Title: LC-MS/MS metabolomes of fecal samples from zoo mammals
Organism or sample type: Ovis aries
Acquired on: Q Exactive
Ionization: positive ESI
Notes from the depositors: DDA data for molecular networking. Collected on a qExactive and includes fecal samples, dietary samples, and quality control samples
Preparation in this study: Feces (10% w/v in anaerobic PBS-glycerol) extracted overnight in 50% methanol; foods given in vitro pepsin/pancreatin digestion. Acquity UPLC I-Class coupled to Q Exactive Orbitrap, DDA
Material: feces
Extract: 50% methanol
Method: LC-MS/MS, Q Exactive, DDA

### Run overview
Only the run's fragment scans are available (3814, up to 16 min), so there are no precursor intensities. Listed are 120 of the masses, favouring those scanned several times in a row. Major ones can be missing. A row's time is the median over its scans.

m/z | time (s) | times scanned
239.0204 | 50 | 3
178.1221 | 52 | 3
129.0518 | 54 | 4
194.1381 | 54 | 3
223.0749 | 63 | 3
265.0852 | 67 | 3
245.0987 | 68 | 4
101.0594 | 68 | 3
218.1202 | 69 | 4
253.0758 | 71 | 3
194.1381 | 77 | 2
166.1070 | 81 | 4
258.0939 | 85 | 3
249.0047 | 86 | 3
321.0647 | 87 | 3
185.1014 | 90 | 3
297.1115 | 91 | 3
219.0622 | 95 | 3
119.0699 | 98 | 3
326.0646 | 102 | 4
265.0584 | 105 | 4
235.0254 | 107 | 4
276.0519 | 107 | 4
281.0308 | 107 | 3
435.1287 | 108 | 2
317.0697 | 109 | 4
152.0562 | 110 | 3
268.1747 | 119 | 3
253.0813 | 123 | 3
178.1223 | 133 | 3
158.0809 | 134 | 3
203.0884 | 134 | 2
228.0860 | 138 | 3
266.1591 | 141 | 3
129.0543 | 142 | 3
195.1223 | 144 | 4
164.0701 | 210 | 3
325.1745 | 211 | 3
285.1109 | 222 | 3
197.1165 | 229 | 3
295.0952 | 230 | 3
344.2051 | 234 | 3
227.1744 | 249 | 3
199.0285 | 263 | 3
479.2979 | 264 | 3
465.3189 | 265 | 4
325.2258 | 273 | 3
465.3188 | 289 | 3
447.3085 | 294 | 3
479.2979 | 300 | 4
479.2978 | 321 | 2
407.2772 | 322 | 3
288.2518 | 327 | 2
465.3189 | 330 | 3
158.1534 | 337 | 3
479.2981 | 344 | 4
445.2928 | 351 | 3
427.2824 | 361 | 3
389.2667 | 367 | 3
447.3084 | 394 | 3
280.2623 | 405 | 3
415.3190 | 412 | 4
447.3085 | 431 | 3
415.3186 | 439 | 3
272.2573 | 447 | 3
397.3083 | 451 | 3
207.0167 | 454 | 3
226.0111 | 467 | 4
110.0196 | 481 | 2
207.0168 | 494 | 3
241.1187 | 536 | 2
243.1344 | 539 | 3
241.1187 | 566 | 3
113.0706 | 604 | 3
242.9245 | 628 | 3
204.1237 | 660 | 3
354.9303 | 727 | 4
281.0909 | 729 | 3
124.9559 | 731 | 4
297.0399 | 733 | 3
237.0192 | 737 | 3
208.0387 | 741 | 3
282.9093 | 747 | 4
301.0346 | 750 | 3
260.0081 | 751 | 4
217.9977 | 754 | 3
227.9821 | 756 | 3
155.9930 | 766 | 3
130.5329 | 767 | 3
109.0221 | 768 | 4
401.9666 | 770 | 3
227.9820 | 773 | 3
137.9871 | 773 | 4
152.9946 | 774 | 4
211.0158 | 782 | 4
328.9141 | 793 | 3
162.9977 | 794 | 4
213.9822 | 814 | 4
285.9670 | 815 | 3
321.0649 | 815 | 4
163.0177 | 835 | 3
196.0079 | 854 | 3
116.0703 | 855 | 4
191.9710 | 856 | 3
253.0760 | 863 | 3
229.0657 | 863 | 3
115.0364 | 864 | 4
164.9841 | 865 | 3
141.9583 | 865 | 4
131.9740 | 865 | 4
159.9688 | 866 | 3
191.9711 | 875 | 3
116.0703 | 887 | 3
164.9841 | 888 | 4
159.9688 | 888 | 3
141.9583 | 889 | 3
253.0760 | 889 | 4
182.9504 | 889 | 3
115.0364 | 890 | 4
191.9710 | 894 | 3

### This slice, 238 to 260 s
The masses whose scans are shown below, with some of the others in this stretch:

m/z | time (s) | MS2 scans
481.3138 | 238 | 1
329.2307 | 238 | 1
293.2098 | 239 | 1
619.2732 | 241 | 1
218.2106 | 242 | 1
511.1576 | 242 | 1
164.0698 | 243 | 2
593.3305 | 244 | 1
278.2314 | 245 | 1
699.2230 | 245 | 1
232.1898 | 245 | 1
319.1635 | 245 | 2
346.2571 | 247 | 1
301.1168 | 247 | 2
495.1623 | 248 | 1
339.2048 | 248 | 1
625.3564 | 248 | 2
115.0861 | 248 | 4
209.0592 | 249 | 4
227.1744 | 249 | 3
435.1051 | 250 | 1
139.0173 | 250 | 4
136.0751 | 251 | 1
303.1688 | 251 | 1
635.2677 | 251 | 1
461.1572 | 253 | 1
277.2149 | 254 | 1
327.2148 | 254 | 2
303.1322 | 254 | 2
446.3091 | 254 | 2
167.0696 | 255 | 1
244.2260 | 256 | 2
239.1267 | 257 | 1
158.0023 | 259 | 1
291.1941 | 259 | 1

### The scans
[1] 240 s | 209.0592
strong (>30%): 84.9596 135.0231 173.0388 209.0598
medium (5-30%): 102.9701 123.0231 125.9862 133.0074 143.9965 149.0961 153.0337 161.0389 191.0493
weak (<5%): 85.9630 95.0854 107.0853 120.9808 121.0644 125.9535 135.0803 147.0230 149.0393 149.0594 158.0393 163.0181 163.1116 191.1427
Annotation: Ion formula C14H9O2+; adduct and structure open. May be an in-source fragment.

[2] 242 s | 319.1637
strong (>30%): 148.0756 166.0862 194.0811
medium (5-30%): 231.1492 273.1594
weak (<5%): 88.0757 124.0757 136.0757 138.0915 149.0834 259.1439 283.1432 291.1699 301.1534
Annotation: Ion C17H23N2O4+, likely [M+H]+ of C17H22N2O4; structure open.
Peak formulas, by exact mass:
301.1534 C17H21N2O3+ (loss of H2O)
273.1594 C16H21N2O2+ (loss of CH2O2)
259.1439 C15H19N2O2+ (loss of C2H4O2)
231.1492 C14H19N2O+ (loss of C3H4O3)
194.0811 C10H12NO3+
166.0862 C9H12NO2+
148.0756 C9H10NO+
138.0915 C8H12NO+

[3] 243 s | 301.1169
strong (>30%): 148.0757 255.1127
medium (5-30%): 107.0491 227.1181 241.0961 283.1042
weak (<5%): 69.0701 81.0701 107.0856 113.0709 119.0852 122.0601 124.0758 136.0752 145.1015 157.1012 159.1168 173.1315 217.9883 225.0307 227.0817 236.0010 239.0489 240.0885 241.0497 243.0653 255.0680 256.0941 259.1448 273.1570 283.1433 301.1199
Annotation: Ion C16H17N2O4+, likely [M+H]+ of C16H16N2O4; structure open.
Peak formulas, by exact mass:
301.1199 C16H17N2O4+ (precursor)
255.1127 C15H15N2O2+ (loss of CH2O2)
241.0961 C14H13N2O2+ (loss of C2H4O2)
227.1181 C14H15N2O+ (loss of C2H2O3)
227.0817 C13H11N2O2+ (loss of C3H6O2)
159.1168 C12H15+
148.0757 C9H10NO+
136.0752 C8H10NO+
107.0491 C7H7O+

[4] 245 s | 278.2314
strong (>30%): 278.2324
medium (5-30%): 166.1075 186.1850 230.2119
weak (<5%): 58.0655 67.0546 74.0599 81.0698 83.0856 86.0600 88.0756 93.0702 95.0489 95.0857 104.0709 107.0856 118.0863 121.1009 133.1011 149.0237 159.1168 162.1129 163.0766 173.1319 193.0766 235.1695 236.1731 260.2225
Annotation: Ion formula C14H32NO4+; adduct and structure open. Likely class: Organonitrogen compounds.
Peak formulas, by exact mass:
278.2324 C14H32NO4+ (precursor)
230.2119 C13H28NO2+ (loss of CH4O2)
186.1850 C11H24NO+ (loss of C3H8O3)
166.1075 C6H16NO4+
107.0856 C8H11+
104.0709 C4H10NO2+
93.0702 C7H9+
88.0756 C4H10NO+
86.0600 C4H8NO+
74.0599 C3H8NO+
58.0655 C3H8N+

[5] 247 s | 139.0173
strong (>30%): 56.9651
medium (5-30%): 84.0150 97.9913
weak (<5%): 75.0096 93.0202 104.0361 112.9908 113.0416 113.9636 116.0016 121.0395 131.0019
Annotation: Probably not a sample metabolite as such: calcium adduct ion, CaC4H7N2O+.

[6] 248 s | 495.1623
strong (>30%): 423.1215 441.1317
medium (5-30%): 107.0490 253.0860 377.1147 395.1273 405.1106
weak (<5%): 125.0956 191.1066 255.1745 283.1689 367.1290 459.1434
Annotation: Ion formula probably C27H27O9+.
Peak formulas, by exact mass:
441.1317 C27H21O6+ (loss of 3 H2O)
423.1215 C27H19O5+
405.1106 C27H17O4+
395.1273 C26H19O4+
253.0860 C16H13O3+
107.0490 C7H7O+

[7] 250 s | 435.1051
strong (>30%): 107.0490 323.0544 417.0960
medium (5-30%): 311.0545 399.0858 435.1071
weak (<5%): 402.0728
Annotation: Ion formula C24H19O8+; adduct and structure open.
Peak formulas, by exact mass:
435.1071 C24H19O8+ (precursor)
417.0960 C24H17O7+ (loss of H2O)
399.0858 C24H15O6+ (loss of 2 H2O)
323.0544 C18H11O6+
311.0545 C17H11O6+
107.0490 C7H7O+

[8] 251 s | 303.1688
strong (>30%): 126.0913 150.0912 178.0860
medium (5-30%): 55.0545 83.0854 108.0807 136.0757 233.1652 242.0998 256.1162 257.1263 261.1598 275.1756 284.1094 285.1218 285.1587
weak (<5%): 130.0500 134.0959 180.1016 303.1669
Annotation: Ion formula C17H23N2O3+; adduct and structure open.
Peak formulas, by exact mass:
303.1669 C17H23N2O3+ (precursor)
285.1587 C17H21N2O2+ (loss of H2O)
275.1756 C16H23N2O2+ (loss of CO)
261.1598 C15H21N2O2+ (loss of C2H2O)
233.1652 C14H21N2O+ (loss of C3H2O2)
180.1016 C10H14NO2+
178.0860 C10H12NO2+
150.0912 C9H12NO+
136.0757 C8H10NO+
134.0959 C9H12N+
126.0913 C7H12NO+
108.0807 C7H10N+
83.0854 C6H11+
55.0545 C4H7+

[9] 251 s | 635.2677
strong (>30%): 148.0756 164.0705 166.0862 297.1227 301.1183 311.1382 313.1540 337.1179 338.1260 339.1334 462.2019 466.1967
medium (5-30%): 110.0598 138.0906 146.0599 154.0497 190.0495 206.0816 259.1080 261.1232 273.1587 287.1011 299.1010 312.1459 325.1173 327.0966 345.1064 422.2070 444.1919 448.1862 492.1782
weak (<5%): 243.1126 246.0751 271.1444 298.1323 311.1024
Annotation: Small ions: 154.0497 C7H8NO3+, 110.0598 C6H8NO+.

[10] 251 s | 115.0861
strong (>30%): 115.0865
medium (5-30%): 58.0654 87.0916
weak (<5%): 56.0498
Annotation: Tentatively 1,3-Dimethyl-2-imidazolidinone, CN1CCN(C)C1=O (C5H10N2O, [M+H]+).
Peak formulas, by exact mass:
115.0865 C5H11N2O+ (precursor)
87.0916 C4H11N2+ (loss of CO)
58.0654 C3H8N+ (loss of C2H3NO)
56.0498 C3H6N+ (loss of C2H5NO)
Candidates for C5H10N2O [M+H]+, with the chance of each:
1,3-Dimethyl-2-imidazolidinone, CN1CCN(C)C1=O (0.68)
1-methylpiperazin-2-one, CN1CCNCC1=O (0.07)
not listed (0.25)

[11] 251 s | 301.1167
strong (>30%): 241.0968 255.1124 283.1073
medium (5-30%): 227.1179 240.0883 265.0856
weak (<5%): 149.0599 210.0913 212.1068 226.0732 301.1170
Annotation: Ion formula C16H17N2O4+; adduct and structure open.
Peak formulas, by exact mass:
301.1170 C16H17N2O4+ (precursor)
283.1073 C16H15N2O3+ (loss of H2O)
255.1124 C15H15N2O2+ (loss of CH2O2)
241.0968 C14H13N2O2+ (loss of C2H4O2)
227.1179 C14H15N2O+ (loss of C2H2O3)

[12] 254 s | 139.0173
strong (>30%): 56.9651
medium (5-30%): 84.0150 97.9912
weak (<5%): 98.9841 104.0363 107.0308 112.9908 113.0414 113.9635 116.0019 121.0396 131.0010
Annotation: Probably not a sample metabolite as such: calcium adduct ion, CaC4H7N2O+.

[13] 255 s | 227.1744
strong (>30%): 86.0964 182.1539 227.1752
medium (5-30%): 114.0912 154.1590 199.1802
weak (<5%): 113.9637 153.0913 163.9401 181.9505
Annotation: [M+H]+ of C12H22N2O2; a weak lead is Cyclo(L-leucyl-leucyl), CC(C)CC1NC(=O)C(CC(C)C)NC1=O or something close to it. Likely class: Carboxylic acids and derivatives.
Peak formulas, by exact mass:
227.1752 C12H23N2O2+ (precursor)
199.1802 C11H23N2O+ (loss of CO)
182.1539 C11H20NO+ (loss of CH3NO)
154.1590 C10H20N+ (loss of C2H3NO2)
114.0912 C6H12NO+
86.0964 C5H12N+

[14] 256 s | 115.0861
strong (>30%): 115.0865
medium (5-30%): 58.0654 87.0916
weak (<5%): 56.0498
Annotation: Tentatively 1,3-Dimethyl-2-imidazolidinone, CN1CCN(C)C1=O (C5H10N2O, [M+H]+).
Peak formulas, by exact mass:
115.0865 C5H11N2O+ (precursor)
87.0916 C4H11N2+ (loss of CO)
58.0654 C3H8N+ (loss of C2H3NO)
56.0498 C3H6N+ (loss of C2H5NO)
Candidates for C5H10N2O [M+H]+, with the chance of each:
1,3-Dimethyl-2-imidazolidinone, CN1CCN(C)C1=O (0.68)
1-methylpiperazin-2-one, CN1CCNCC1=O (0.07)
not listed (0.25)

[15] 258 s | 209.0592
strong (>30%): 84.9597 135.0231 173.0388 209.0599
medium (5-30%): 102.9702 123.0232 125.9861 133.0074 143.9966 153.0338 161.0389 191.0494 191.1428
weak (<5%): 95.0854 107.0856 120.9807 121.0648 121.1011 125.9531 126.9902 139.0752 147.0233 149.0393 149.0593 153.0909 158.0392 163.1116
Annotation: Precursor loses H2O to 191.0494, 2 H2O to 173.0388.

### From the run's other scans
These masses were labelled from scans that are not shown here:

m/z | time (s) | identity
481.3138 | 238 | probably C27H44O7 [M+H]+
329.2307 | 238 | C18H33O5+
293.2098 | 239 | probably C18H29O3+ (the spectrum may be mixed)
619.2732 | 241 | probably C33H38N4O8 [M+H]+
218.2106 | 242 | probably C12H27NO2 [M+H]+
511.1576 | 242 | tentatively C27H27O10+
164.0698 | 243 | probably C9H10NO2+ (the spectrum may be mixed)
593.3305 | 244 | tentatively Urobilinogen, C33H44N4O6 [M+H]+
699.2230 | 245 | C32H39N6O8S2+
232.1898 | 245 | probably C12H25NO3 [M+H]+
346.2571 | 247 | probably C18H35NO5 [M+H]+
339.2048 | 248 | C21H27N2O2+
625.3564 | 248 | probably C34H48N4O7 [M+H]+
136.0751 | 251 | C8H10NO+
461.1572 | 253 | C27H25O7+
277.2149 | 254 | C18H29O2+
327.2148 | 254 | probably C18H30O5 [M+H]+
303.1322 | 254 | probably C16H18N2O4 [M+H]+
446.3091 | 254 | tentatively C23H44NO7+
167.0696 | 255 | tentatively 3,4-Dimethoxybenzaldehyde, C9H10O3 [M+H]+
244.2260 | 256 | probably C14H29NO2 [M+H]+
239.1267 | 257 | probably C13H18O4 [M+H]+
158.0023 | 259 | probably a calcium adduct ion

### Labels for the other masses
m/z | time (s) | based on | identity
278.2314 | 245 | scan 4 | C14H32NO4+
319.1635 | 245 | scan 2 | probably C17H22N2O4 [M+H]+
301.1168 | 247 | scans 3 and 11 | probably C16H16N2O4 [M+H]+
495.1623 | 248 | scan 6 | tentatively C27H27O9+
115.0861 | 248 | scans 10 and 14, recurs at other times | tentatively 1,3-Dimethyl-2-imidazolidinone, C5H10N2O [M+H]+ (perhaps background, or a peak's tail)
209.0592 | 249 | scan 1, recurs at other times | probably C14H9O2+ (perhaps background, or a peak's tail)
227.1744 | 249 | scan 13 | tentatively Cyclo(L-leucyl-leucyl) or an isomer, C12H22N2O2 [M+H]+
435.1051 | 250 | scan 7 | C24H19O8+
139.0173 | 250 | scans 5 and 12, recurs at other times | probably a calcium adduct ion (perhaps background, or a peak's tail)
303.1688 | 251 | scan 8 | C17H23N2O3+
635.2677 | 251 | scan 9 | not assigned
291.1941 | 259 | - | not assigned